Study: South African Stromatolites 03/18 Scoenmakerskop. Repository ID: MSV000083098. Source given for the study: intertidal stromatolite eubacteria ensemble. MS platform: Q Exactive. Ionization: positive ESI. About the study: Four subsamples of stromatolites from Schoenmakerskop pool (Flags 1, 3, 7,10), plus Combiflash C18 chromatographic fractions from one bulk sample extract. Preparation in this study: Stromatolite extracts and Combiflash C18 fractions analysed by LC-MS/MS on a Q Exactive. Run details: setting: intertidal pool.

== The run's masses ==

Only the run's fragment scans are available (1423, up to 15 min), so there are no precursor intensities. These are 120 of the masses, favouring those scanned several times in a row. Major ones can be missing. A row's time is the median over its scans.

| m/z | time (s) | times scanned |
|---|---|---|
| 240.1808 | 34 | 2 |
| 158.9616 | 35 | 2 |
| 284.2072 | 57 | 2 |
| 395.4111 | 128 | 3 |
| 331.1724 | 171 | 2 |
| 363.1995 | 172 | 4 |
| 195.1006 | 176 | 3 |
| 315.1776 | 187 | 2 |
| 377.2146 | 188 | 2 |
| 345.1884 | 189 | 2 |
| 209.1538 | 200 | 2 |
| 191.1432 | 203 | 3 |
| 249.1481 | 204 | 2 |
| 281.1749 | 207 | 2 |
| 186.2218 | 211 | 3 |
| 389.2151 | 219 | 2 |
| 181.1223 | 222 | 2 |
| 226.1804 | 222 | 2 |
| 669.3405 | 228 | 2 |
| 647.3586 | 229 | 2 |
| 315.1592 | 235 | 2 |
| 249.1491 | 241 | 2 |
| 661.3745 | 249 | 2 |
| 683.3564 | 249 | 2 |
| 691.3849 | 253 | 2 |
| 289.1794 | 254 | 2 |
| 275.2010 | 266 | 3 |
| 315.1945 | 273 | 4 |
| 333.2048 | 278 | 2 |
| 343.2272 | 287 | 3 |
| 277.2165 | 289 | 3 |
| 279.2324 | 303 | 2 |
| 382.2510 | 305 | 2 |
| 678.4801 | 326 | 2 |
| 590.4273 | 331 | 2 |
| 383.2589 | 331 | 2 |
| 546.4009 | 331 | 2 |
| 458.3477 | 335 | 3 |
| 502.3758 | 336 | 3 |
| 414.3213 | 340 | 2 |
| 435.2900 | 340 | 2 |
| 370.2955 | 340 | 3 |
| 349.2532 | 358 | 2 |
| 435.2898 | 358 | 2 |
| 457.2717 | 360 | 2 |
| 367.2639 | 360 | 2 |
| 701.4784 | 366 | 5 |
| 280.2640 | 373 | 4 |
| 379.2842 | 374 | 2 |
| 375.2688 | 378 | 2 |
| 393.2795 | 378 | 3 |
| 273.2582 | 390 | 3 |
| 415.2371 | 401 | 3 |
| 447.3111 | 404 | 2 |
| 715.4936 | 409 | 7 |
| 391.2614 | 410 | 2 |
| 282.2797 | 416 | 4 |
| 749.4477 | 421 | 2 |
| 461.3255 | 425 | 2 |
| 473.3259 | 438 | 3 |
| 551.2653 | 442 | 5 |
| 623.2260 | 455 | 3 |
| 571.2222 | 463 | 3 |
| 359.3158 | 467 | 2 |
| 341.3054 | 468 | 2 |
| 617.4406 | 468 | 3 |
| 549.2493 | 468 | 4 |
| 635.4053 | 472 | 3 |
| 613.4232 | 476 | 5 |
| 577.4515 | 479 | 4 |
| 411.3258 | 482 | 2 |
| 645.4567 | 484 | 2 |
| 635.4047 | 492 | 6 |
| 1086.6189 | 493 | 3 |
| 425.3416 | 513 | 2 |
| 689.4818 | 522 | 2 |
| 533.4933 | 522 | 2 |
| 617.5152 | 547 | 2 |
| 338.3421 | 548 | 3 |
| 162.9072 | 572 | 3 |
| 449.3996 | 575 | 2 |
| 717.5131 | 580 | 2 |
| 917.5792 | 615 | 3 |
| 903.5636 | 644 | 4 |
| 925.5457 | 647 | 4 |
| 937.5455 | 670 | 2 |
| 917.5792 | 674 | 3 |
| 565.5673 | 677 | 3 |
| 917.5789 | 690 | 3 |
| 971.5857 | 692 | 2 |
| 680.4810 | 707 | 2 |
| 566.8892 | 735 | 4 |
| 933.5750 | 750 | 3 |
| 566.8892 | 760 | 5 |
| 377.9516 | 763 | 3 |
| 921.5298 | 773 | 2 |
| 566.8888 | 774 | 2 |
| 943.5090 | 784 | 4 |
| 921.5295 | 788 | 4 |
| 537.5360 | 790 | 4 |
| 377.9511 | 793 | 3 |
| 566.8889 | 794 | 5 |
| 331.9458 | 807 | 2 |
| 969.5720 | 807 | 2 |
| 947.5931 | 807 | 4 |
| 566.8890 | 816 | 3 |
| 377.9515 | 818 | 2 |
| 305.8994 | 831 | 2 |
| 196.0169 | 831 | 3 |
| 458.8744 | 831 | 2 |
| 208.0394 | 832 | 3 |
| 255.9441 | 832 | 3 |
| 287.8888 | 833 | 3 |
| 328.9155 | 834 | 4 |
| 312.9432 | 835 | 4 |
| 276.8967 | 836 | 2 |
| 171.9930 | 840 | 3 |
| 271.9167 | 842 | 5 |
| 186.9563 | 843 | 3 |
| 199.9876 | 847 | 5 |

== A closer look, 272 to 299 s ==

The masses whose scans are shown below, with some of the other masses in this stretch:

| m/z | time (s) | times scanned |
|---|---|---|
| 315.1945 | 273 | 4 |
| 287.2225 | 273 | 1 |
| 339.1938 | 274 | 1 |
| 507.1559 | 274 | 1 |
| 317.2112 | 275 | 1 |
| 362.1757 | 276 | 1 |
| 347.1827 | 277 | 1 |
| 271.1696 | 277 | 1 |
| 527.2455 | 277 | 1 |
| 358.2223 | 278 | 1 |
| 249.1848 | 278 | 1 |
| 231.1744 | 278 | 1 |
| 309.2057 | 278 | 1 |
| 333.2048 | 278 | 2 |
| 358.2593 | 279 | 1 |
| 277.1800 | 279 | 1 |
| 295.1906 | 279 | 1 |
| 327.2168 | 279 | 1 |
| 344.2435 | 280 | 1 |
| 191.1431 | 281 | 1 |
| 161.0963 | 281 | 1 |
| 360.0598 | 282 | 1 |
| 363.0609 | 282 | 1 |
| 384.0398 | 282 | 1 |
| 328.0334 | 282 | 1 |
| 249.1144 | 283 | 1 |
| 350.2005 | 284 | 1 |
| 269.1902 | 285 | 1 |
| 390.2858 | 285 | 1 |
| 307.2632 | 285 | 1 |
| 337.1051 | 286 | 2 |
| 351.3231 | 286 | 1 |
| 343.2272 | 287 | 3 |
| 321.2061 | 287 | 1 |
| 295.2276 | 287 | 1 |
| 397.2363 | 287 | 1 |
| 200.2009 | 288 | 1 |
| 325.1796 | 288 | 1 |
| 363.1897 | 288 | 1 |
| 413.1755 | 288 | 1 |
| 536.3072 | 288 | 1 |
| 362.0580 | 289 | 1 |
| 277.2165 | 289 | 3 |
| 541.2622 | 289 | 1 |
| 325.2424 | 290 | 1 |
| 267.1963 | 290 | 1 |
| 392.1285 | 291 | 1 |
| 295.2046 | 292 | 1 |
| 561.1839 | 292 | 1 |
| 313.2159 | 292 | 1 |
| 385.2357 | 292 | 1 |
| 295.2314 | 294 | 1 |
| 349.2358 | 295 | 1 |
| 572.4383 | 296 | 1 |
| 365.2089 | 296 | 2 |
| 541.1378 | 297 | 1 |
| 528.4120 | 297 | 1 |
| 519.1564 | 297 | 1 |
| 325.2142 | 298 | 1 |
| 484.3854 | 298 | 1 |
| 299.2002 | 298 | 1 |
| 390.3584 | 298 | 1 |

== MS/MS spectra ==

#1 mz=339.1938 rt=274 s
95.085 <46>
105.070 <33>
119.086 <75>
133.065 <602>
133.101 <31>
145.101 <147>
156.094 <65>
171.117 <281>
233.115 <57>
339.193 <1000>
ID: Ion C20H28NaO3+, likely [M+Na]+ of C20H28O3; structure open. Estimated probability 0.70. Likely class: Prenol lipids. This ion alone may not settle the call.
Fragment ions:
m/z 95.085 C7H11+
m/z 105.070 C8H9+
m/z 119.086 C9H11+
m/z 133.065 C9H9O+
m/z 133.101 C10H13+
m/z 145.101 C11H13+
m/z 156.094 C12H12+•
m/z 171.117 C13H15+
m/z 233.115 C12H18NaO3+
m/z 339.193 C20H28NaO3+ (precursor)

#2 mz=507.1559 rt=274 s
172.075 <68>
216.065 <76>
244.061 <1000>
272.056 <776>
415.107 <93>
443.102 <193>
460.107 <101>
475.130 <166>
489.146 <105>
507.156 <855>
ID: Ion formula probably C30H23N2O6+. Estimated probability 0.71.
Fragment ions:
m/z 172.075 C11H10NO+
m/z 244.061 C13H10NO4+
m/z 272.056 C14H10NO5+
m/z 415.107 C27H15N2O3+ (C3H8O3 lost)
m/z 443.102 C28H15N2O4+
m/z 460.107 C28H16N2O5+•
m/z 475.130 C29H19N2O5+ (CH4O lost)
m/z 489.146 C30H21N2O5+ (H2O lost)
m/z 507.156 C30H23N2O6+ (precursor)
Possible structures for C30H22N2O6 [M+H]+ (probability):
COC(=O)c1ccccc1Nc1cccc2c1C(=O)c1cccc(Nc3ccccc3C(=O)OC)c1C2=O 0.11
COC(=O)c1ccccc1Nc1ccc(Nc2ccccc2C(=O)OC)c2c1C(=O)c1ccccc1C2=O 0.07
none of these 0.82

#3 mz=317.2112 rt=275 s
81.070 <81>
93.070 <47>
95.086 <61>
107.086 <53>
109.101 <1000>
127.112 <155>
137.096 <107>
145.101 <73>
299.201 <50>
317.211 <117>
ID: Elutes with scan 1, and the two masses fit one molecule, C20H28O3, as [M+Na]+ there and [M+H]+ here. So this ion is probably C20H29O3+.
Fragment ions:
m/z 81.070 C6H9+
m/z 93.070 C7H9+
m/z 95.086 C7H11+
m/z 107.086 C8H11+
m/z 109.101 C8H13+
m/z 127.112 C8H15O+
m/z 137.096 C9H13O+
m/z 145.101 C11H13+
m/z 299.201 C20H27O2+ (H2O lost)
m/z 317.211 C20H29O3+ (precursor)

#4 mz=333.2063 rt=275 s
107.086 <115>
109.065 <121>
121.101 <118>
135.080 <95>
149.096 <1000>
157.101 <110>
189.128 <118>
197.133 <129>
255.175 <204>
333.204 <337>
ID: Ion formula C20H29O4+; adduct and structure open. Estimated probability 1.00.
Fragment ions:
m/z 107.086 C8H11+
m/z 109.065 C7H9O+
m/z 121.101 C9H13+
m/z 135.080 C9H11O+
m/z 149.096 C10H13O+
m/z 157.101 C12H13+
m/z 189.128 C13H17O+
m/z 197.133 C15H17+
m/z 255.175 C18H23O+ (C2H6O3 lost)
m/z 333.204 C20H29O4+ (precursor)

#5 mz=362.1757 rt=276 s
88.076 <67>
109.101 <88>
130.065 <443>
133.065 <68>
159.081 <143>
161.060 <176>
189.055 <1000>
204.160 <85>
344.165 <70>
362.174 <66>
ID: Ion C23H24NO3+, likely [M+H]+ of C23H23NO3; structure open. Estimated probability 0.91.
Fragment ions:
m/z 88.076 C4H10NO+
m/z 109.101 C8H13+
m/z 130.065 C9H8N+
m/z 133.065 C9H9O+
m/z 159.081 C11H11O+
m/z 161.060 C10H9O2+
m/z 189.055 C11H9O3+
m/z 344.165 C23H22NO2+ (H2O lost)
m/z 362.174 C23H24NO3+ (precursor)

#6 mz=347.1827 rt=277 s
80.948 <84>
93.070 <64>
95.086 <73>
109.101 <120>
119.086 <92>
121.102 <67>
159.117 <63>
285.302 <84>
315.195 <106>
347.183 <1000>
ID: Ion formula probably C18H28NaO5+. This ion alone may not settle the call. Estimated probability 0.60.
Fragment ions:
m/z 93.070 C7H9+
m/z 95.086 C7H11+
m/z 109.101 C8H13+
m/z 119.086 C9H11+
m/z 121.102 C9H13+
m/z 159.117 C12H15+
m/z 347.183 C18H28NaO5+ (precursor)

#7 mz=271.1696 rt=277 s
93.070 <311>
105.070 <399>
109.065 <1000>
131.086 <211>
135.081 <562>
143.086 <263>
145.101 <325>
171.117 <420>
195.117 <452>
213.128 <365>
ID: Ion formula C18H23O2+; adduct and structure open. Estimated probability 0.99.
Fragment ions:
m/z 93.070 C7H9+
m/z 105.070 C8H9+
m/z 109.065 C7H9O+
m/z 131.086 C10H11+
m/z 135.081 C9H11O+
m/z 143.086 C11H11+
m/z 145.101 C11H13+
m/z 171.117 C13H15+
m/z 195.117 C15H15+ (C3H8O2 lost)
m/z 213.128 C15H17O+ (C3H6O lost)

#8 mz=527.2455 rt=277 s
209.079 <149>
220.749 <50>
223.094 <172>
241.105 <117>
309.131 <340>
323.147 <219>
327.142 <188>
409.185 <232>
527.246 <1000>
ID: Ion C24H40NaO11+, likely [M+Na]+ of C24H40O11; structure open. Estimated probability 0.91.
Fragment ions:
m/z 209.079 C9H14NaO4+
m/z 223.094 C10H16NaO4+
m/z 241.105 C10H18NaO5+
m/z 309.131 C14H22NaO6+
m/z 323.147 C15H24NaO6+
m/z 327.142 C14H24NaO7+
m/z 409.185 C19H30NaO8+
m/z 527.246 C24H40NaO11+ (precursor)

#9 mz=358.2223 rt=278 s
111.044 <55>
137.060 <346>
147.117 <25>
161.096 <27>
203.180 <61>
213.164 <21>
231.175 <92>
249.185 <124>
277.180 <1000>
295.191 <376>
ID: Ion formula probably C18H32NO6+. Estimated probability 0.73.
Fragment ions:
m/z 111.044 C6H7O2+
m/z 137.060 C8H9O2+
m/z 203.180 C15H23+
m/z 231.175 C16H23O+
m/z 249.185 C16H25O2+
m/z 277.180 C17H25O3+
m/z 295.191 C17H27O4+ (CH5NO2 lost)

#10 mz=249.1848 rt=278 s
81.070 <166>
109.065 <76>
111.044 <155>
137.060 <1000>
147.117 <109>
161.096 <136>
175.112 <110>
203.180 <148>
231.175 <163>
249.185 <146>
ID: Ion formula C16H25O2+; adduct and structure open. Estimated probability 0.99.
Fragment ions:
m/z 81.070 C6H9+
m/z 109.065 C7H9O+
m/z 111.044 C6H7O2+
m/z 137.060 C8H9O2+
m/z 147.117 C11H15+
m/z 161.096 C11H13O+ (C5H12O lost)
m/z 175.112 C12H15O+ (C4H10O lost)
m/z 203.180 C15H23+ (CH2O2 lost)
m/z 231.175 C16H23O+ (H2O lost)
m/z 249.185 C16H25O2+ (precursor)

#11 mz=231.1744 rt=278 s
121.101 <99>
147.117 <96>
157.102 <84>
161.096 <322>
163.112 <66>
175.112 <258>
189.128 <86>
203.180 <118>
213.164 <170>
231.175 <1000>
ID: Ion formula C16H23O+; adduct and structure open. Estimated probability 1.00.
Fragment ions:
m/z 121.101 C9H13+
m/z 147.117 C11H15+ (C5H8O lost)
m/z 157.102 C12H13+ (C4H10O lost)
m/z 161.096 C11H13O+ (C5H10 lost)
m/z 163.112 C11H15O+ (C5H8 lost)
m/z 175.112 C12H15O+ (C4H8 lost)
m/z 189.128 C13H17O+ (C3H6 lost)
m/z 203.180 C15H23+ (CO lost)
m/z 213.164 C16H21+ (H2O lost)
m/z 231.175 C16H23O+ (precursor)

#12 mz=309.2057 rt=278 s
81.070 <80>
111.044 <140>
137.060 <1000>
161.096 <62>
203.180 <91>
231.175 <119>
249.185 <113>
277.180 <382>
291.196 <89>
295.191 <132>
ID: Ion formula C18H29O4+; adduct and structure open. Estimated probability 0.98.
Fragment ions:
m/z 81.070 C6H9+
m/z 111.044 C6H7O2+
m/z 137.060 C8H9O2+
m/z 161.096 C11H13O+
m/z 203.180 C15H23+
m/z 231.175 C16H23O+ (C2H6O3 lost)
m/z 249.185 C16H25O2+ (C2H4O2 lost)
m/z 277.180 C17H25O3+ (CH4O lost)
m/z 291.196 C18H27O3+ (H2O lost)
m/z 295.191 C17H27O4+ (CH2 lost)

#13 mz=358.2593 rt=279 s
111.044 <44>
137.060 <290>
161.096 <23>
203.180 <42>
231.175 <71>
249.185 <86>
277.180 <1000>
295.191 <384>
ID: [M+NH4]+ of C19H32O5; a weak lead is COC(=O)CCCCCCCCCCC1(OC)OC(=O)C(C)=C1C or something close to it. Estimated probability 0.51.
Fragment ions:
m/z 111.044 C6H7O2+
m/z 137.060 C8H9O2+
m/z 231.175 C16H23O+
m/z 249.185 C16H25O2+
m/z 277.180 C17H25O3+
m/z 295.191 C17H27O4+
Possible structures for C19H32O5 [M+NH4]+ (probability):
COC(=O)CCCCCCCCCCC1(OC)OC(=O)C(C)=C1C 0.36
COC1(OC)CC(=O)C(CCCCCCCCCCO)=C(C)C1=O 0.04
none of these 0.60

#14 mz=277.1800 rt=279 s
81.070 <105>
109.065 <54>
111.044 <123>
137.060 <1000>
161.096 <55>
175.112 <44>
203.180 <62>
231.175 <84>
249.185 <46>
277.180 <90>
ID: Ion formula C17H25O3+; adduct and structure open. Estimated probability 1.00.
Fragment ions:
m/z 81.070 C6H9+
m/z 109.065 C7H9O+
m/z 111.044 C6H7O2+
m/z 137.060 C8H9O2+
m/z 161.096 C11H13O+
m/z 175.112 C12H15O+
m/z 203.180 C15H23+ (C2H2O3 lost)
m/z 231.175 C16H23O+ (CH2O2 lost)
m/z 249.185 C16H25O2+ (CO lost)
m/z 277.180 C17H25O3+ (precursor)

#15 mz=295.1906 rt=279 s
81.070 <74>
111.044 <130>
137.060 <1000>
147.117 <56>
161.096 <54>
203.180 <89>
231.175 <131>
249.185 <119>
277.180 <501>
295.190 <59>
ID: Ion formula C17H27O4+; adduct and structure open. Estimated probability 0.99.
Fragment ions:
m/z 81.070 C6H9+
m/z 111.044 C6H7O2+
m/z 137.060 C8H9O2+
m/z 147.117 C11H15+
m/z 161.096 C11H13O+
m/z 203.180 C15H23+ (C2H4O4 lost)
m/z 231.175 C16H23O+ (CH2O2 + H2O lost)
m/z 249.185 C16H25O2+ (CH2O2 lost)
m/z 277.180 C17H25O3+ (H2O lost)
m/z 295.190 C17H27O4+ (precursor)

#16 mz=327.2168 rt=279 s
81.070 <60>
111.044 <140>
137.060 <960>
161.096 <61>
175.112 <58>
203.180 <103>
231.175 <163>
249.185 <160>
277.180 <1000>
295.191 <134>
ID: Ion C18H31O5+, likely [M+H]+ of C18H30O5; structure open. Estimated probability 0.97.
Fragment ions:
m/z 81.070 C6H9+
m/z 111.044 C6H7O2+
m/z 137.060 C8H9O2+
m/z 161.096 C11H13O+
m/z 175.112 C12H15O+
m/z 203.180 C15H23+
m/z 231.175 C16H23O+
m/z 249.185 C16H25O2+ (C2H6O3 lost)
m/z 277.180 C17H25O3+
m/z 295.191 C17H27O4+ (CH4O lost)
Possible structures for C18H30O5 [M+H]+ (probability):
11-(2-methoxy-3,4-dimethyl-5-oxofuran-2-yl)undecanoic acid, COC1(CCCCCCCCCCC(=O)O)OC(=O)C(C)=C1C 0.41
COC(=O)CCCCCCCCCCC1(O)OC(=O)C(C)=C1C 0.11
none of these 0.48

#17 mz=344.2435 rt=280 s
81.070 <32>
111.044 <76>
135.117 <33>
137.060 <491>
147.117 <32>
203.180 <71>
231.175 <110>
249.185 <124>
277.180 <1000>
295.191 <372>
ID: Comes out with scan 16, and together they fit one molecule, C18H30O5, as [M+H]+ there and [M+NH4]+ here. So this ion is probably C18H34NO5+.
Fragment ions:
m/z 111.044 C6H7O2+
m/z 137.060 C8H9O2+
m/z 203.180 C15H23+
m/z 231.175 C16H23O+
m/z 249.185 C16H25O2+
m/z 277.180 C17H25O3+
m/z 295.191 C17H27O4+

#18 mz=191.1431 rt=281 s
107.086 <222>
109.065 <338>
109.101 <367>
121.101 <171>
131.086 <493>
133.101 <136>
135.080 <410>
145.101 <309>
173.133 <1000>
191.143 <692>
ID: Ion formula C13H19O+; adduct and structure open. Estimated probability 1.00.
Fragment ions:
m/z 107.086 C8H11+ (C5H8O lost)
m/z 109.065 C7H9O+ (C6H10 lost)
m/z 109.101 C8H13+ (C5H6O lost)
m/z 121.101 C9H13+ (C4H6O lost)
m/z 131.086 C10H11+ (C3H8O lost)
m/z 133.101 C10H13+ (C3H6O lost)
m/z 135.080 C9H11O+ (C4H8 lost)
m/z 145.101 C11H13+ (C2H6O lost)
m/z 173.133 C13H17+ (H2O lost)
m/z 191.143 C13H19O+ (precursor)

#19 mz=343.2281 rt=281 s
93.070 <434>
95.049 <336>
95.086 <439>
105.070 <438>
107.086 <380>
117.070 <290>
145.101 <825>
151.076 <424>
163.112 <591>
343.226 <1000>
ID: Ion formula C22H31O3+; adduct and structure open. Estimated probability 1.00.
Fragment ions:
m/z 93.070 C7H9+
m/z 95.049 C6H7O+
m/z 95.086 C7H11+
m/z 105.070 C8H9+
m/z 107.086 C8H11+
m/z 117.070 C9H9+
m/z 145.101 C11H13+
m/z 151.076 C9H11O2+
m/z 163.112 C11H15O+
m/z 343.226 C22H31O3+ (precursor)

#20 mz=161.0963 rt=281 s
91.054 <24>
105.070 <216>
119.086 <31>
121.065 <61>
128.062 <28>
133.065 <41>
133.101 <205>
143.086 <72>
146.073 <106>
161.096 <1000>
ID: Ion formula C11H13O+; adduct and structure open. Estimated probability 1.00.
Fragment ions:
m/z 91.054 C7H7+ (C4H6O lost)
m/z 105.070 C8H9+ (C3H4O lost)
m/z 119.086 C9H11+ (C2H2O lost)
m/z 121.065 C8H9O+ (C3H4 lost)
m/z 128.062 C10H8+•
m/z 133.065 C9H9O+ (C2H4 lost)
m/z 133.101 C10H13+ (CO lost)
m/z 143.086 C11H11+ (H2O lost)
m/z 146.073 C10H10O+•
m/z 161.096 C11H13O+ (precursor)

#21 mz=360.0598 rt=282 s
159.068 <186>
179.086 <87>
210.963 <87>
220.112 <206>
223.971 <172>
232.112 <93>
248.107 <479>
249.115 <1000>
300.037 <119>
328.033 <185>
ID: Ion C18H19BrNO2+, likely [M+H]+ of C18H18BrNO2; structure open. Estimated probability 0.94.
Fragment ions:
m/z 159.068 C10H9NO+•
m/z 179.086 C14H11+
m/z 220.112 C16H14N+
m/z 223.971 C9H7BrNO+
m/z 232.112 C17H14N+
m/z 248.107 C17H14NO+
m/z 249.115 C17H15NO+•
m/z 328.033 C17H15BrNO+ (CH4O lost)

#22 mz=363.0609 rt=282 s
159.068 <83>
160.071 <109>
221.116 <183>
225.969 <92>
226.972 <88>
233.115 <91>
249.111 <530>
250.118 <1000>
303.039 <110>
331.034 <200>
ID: Neutral losses: CH4O to 331.034, C2H4O2 to 303.039. No confident formula. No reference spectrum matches.

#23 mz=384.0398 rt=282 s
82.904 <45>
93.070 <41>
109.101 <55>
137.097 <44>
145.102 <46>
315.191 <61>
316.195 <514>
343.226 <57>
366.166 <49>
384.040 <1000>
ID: Low-mass fragments fit 145.102 C11H13+, 109.101 C8H13+, 93.070 C7H9+. No confident formula. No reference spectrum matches.

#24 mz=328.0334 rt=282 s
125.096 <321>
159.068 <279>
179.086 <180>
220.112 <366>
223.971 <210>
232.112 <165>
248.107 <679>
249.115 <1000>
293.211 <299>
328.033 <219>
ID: Ion C17H15BrNO+, likely [M+H]+ of C17H14BrNO; structure open. Estimated probability 0.82.
Fragment ions:
m/z 159.068 C10H9NO+•
m/z 179.086 C14H11+
m/z 220.112 C16H14N+
m/z 223.971 C9H7BrNO+
m/z 232.112 C17H14N+ (HBrO lost)
m/z 248.107 C17H14NO+ (HBr lost)
m/z 249.115 C17H15NO+•
m/z 328.033 C17H15BrNO+ (precursor)

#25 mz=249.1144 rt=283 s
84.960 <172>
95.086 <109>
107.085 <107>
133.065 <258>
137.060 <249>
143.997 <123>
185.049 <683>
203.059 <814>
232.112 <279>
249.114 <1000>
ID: Low-mass fragments fit 107.085 C8H11+, 95.086 C7H11+. No confident formula. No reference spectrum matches.

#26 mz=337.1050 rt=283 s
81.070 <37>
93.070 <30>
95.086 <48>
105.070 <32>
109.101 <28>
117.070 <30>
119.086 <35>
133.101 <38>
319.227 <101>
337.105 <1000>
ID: Ion formula probably C18H18NaO5+. A better scan would help confirm this. Estimated probability 0.70.
Fragment ions:
m/z 81.070 C6H9+
m/z 93.070 C7H9+
m/z 95.086 C7H11+
m/z 105.070 C8H9+
m/z 109.101 C8H13+
m/z 117.070 C9H9+
m/z 119.086 C9H11+
m/z 133.101 C10H13+
m/z 337.105 C18H18NaO5+ (precursor)

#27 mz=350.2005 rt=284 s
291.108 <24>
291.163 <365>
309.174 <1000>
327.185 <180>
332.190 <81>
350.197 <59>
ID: Formula candidates: C16H32NO5S+ 0.31. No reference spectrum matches.

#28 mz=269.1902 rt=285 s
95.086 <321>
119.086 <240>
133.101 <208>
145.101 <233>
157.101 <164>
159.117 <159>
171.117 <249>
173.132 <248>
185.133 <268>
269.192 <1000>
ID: Ion formula C19H25O+; adduct and structure open. Estimated probability 1.00.
Fragment ions:
m/z 95.086 C7H11+
m/z 119.086 C9H11+
m/z 133.101 C10H13+
m/z 145.101 C11H13+
m/z 157.101 C12H13+
m/z 159.117 C12H15+
m/z 171.117 C13H15+ (C6H10O lost)
m/z 173.132 C13H17+ (C6H8O lost)
m/z 185.133 C14H17+ (C5H8O lost)
m/z 269.192 C19H25O+ (precursor)

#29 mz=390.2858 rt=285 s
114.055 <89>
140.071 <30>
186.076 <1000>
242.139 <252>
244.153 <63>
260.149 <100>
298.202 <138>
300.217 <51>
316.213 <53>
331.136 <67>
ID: Low-mass fragments fit 114.055 C5H8NO2+. Formula candidates: C20H40NO6+ 0.26. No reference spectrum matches.

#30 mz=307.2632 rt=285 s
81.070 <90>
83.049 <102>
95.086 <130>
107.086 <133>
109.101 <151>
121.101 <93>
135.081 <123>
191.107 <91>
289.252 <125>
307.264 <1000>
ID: Ion formula C20H35O2+; adduct and structure open. Estimated probability 1.00.
Fragment ions:
m/z 81.070 C6H9+
m/z 83.049 C5H7O+
m/z 95.086 C7H11+
m/z 107.086 C8H11+
m/z 109.101 C8H13+
m/z 121.101 C9H13+
m/z 135.081 C9H11O+
m/z 289.252 C20H33O+ (H2O lost)
m/z 307.264 C20H35O2+ (precursor)

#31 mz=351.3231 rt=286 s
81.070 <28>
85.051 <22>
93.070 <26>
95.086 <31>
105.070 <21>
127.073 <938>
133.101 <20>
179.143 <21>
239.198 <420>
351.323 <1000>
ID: Ion C19H39N6+, likely [M+H]+ of C19H38N6; structure open. Estimated probability 0.82. Likely class: Triazines.
Fragment ions:
m/z 239.198 C11H23N6+
m/z 351.323 C19H39N6+ (precursor)
Possible structures for C19H38N6 [M+H]+ (probability):
CC(C)(C)CC(C)(C)Nc1nc(N)nc(NC(C)(C)CC(C)(C)C)n1 (in silico) 0.16
2-N,4-N-bis(2-ethylhexyl)-1,3,5-triazine-2,4,6-triamine, CCCCC(CC)CNc1nc(N)nc(NCC(CC)CCCC)n1 0.03
none of these 0.81

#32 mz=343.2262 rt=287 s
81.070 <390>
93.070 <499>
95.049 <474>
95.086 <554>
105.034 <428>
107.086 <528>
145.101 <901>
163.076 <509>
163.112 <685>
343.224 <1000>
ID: Formula only (level 4): C20H32O3, [M+Na]+.
Fragment ions:
m/z 81.070 C6H9+
m/z 93.070 C7H9+
m/z 95.049 C6H7O+
m/z 95.086 C7H11+
m/z 105.034 C7H5O+
m/z 107.086 C8H11+
m/z 145.101 C11H13+
m/z 163.076 C10H11O2+
m/z 163.112 C11H15O+
m/z 343.224 C20H32NaO3+ (precursor)

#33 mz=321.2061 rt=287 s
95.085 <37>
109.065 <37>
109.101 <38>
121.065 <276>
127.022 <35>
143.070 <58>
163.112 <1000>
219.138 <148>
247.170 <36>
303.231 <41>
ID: Ion C19H29O4+, likely [M+H]+ of C19H28O4; structure open. Estimated probability 0.77.
Fragment ions:
m/z 121.065 C8H9O+
m/z 143.070 C7H11O3+
m/z 163.112 C11H15O+
m/z 219.138 C14H19O2+

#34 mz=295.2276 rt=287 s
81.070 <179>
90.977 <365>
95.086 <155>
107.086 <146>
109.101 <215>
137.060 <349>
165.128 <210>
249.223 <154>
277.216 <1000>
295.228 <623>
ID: Ion formula C18H31O3+; adduct and structure open. Estimated probability 1.00.
Fragment ions:
m/z 81.070 C6H9+
m/z 95.086 C7H11+
m/z 107.086 C8H11+
m/z 109.101 C8H13+
m/z 137.060 C8H9O2+
m/z 165.128 C11H17O+
m/z 277.216 C18H29O2+ (H2O lost)
m/z 295.228 C18H31O3+ (precursor)

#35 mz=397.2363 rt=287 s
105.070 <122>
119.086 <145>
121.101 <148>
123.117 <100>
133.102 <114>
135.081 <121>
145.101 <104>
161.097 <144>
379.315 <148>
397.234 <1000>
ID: Low-mass fragments fit 145.101 C11H13+, 135.081 C9H11O+, 133.102 C10H13+, 123.117 C9H15+, 121.101 C9H13+, 119.086 C9H11+, 105.070 C8H9+. No confident formula. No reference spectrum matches.

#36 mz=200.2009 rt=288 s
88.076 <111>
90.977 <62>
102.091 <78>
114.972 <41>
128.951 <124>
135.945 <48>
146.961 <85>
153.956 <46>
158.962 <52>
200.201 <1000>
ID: Ion C12H26NO+, likely [M+H]+ of C12H25NO; structure open.

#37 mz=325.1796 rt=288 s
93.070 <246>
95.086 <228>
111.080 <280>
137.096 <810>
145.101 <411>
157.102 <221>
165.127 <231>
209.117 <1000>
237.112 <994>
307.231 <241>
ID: Ion formula probably C21H25O3+. A better scan would help confirm this. Estimated probability 0.73.
Fragment ions:
m/z 93.070 C7H9+
m/z 95.086 C7H11+
m/z 111.080 C7H11O+
m/z 137.096 C9H13O+
m/z 145.101 C11H13+
m/z 157.102 C12H13+
m/z 165.127 C11H17O+
m/z 209.117 C12H17O3+

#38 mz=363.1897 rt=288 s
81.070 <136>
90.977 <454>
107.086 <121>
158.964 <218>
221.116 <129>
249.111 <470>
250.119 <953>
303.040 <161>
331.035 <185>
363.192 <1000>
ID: Low-mass fragments fit 107.086 C8H11+, 81.070 C6H9+. No confident formula. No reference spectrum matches.

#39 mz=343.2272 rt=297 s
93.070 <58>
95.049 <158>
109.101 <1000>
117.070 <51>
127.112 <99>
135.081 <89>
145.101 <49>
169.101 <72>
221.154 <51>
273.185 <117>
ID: Ion formula C22H31O3+; adduct and structure open. Estimated probability 1.00.
Fragment ions:
m/z 93.070 C7H9+
m/z 95.049 C6H7O+
m/z 109.101 C8H13+
m/z 117.070 C9H9+
m/z 127.112 C8H15O+
m/z 135.081 C9H11O+
m/z 145.101 C11H13+
m/z 169.101 C13H13+
m/z 221.154 C14H21O2+
m/z 273.185 C18H25O2+ (C4H6O lost)

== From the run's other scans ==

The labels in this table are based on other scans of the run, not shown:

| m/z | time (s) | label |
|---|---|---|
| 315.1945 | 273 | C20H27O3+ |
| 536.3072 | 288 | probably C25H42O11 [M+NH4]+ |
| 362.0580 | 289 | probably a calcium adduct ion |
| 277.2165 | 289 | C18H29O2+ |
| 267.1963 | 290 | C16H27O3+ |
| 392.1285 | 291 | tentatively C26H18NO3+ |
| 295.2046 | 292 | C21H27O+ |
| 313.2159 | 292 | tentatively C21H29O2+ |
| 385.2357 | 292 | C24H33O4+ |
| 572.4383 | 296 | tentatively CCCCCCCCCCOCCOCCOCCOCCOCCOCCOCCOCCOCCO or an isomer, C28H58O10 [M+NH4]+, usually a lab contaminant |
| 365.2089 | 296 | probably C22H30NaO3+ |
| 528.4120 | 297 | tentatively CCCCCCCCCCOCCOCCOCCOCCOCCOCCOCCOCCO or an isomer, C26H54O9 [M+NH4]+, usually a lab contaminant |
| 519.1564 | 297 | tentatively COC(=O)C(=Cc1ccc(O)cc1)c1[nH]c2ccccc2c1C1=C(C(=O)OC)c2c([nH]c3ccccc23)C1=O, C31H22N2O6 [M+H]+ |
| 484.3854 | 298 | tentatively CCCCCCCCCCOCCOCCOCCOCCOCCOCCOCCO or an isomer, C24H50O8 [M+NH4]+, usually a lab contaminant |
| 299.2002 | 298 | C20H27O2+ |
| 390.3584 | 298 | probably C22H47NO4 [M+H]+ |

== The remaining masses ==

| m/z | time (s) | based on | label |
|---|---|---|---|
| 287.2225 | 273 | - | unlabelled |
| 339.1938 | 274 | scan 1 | probably C20H28O3 [M+Na]+ |
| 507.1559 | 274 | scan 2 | tentatively C30H23N2O6+ |
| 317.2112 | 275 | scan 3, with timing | probably [M+H]+ of the molecule that gives 339.1938 (C20H28O3) |
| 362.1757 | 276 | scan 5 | probably C23H23NO3 [M+H]+ |
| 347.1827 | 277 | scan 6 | tentatively C18H28NaO5+ |
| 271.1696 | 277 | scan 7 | C18H23O2+ |
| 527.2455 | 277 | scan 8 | probably C24H40O11 [M+Na]+ |
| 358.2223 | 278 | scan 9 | tentatively C18H32NO6+ |
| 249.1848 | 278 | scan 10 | C16H25O2+ |
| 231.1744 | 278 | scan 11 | C16H23O+ |
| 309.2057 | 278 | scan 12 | C18H29O4+ |
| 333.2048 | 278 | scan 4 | C20H29O4+ |
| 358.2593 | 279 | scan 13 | tentatively COC(=O)CCCCCCCCCCC1(OC)OC(=O)C(C)=C1C or an isomer, C19H32O5 [M+NH4]+ |
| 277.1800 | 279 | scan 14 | C17H25O3+ |
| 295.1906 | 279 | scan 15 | C17H27O4+ |
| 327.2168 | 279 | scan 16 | probably C18H30O5 [M+H]+ |
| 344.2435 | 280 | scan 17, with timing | probably [M+NH4]+ of the molecule that gives 327.2168 (C18H30O5) |
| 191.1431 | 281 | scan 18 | C13H19O+ |
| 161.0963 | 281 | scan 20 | C11H13O+ |
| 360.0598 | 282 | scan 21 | probably C18H18BrNO2 [M+H]+ |
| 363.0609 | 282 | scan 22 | unlabelled |
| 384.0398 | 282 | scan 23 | unlabelled |
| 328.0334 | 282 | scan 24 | probably C17H14BrNO [M+H]+ |
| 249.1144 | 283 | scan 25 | unlabelled |
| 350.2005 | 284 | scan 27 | unlabelled |
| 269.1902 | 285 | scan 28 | C19H25O+ |
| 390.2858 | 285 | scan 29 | unlabelled |
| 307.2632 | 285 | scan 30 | C20H35O2+ |
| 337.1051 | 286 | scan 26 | tentatively C18H18NaO5+ |
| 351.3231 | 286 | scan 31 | probably C19H38N6 [M+H]+ |
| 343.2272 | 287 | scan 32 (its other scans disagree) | probably C20H32O3 [M+Na]+ |
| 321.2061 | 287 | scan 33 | probably C19H28O4 [M+H]+ |
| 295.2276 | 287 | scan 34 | C18H31O3+ |
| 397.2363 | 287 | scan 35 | unlabelled |
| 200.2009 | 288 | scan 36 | probably C12H25NO [M+H]+ |
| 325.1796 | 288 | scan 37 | tentatively C21H25O3+ |
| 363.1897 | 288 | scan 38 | unlabelled |
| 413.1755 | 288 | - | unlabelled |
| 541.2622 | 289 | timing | probably [M+Na]+ of the molecule that gives 536.3072 (C25H42O11) |
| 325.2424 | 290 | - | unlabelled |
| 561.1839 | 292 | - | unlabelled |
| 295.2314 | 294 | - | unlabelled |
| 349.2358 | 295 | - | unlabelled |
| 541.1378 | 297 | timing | probably [M+Na]+ of the molecule that gives 519.1564 (C31H22N2O6) |
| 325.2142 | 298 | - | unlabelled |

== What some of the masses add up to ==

- At 274 s, 2 masses probably come from one molecule, C20H28O3: 339.1938 [M+Na]+ and 317.2112 [M+H]+.
- At 279 s, 2 masses probably come from one molecule, C18H30O5: 327.2168 [M+H]+ and 344.2435 [M+NH4]+.
- At 288 s, 2 masses probably come from one molecule, C25H42O11: 536.3072 [M+NH4]+ and 541.2622 [M+Na]+.
- At 297 s, 2 masses probably come from one molecule, tentatively COC(=O)C(=Cc1ccc(O)cc1)c1[nH]c2ccccc2c1C1=C(C(=O)OC)c2c([nH]c3ccccc23)C1=O (C31H22N2O6): 519.1564 [M+H]+ and 541.1378 [M+Na]+.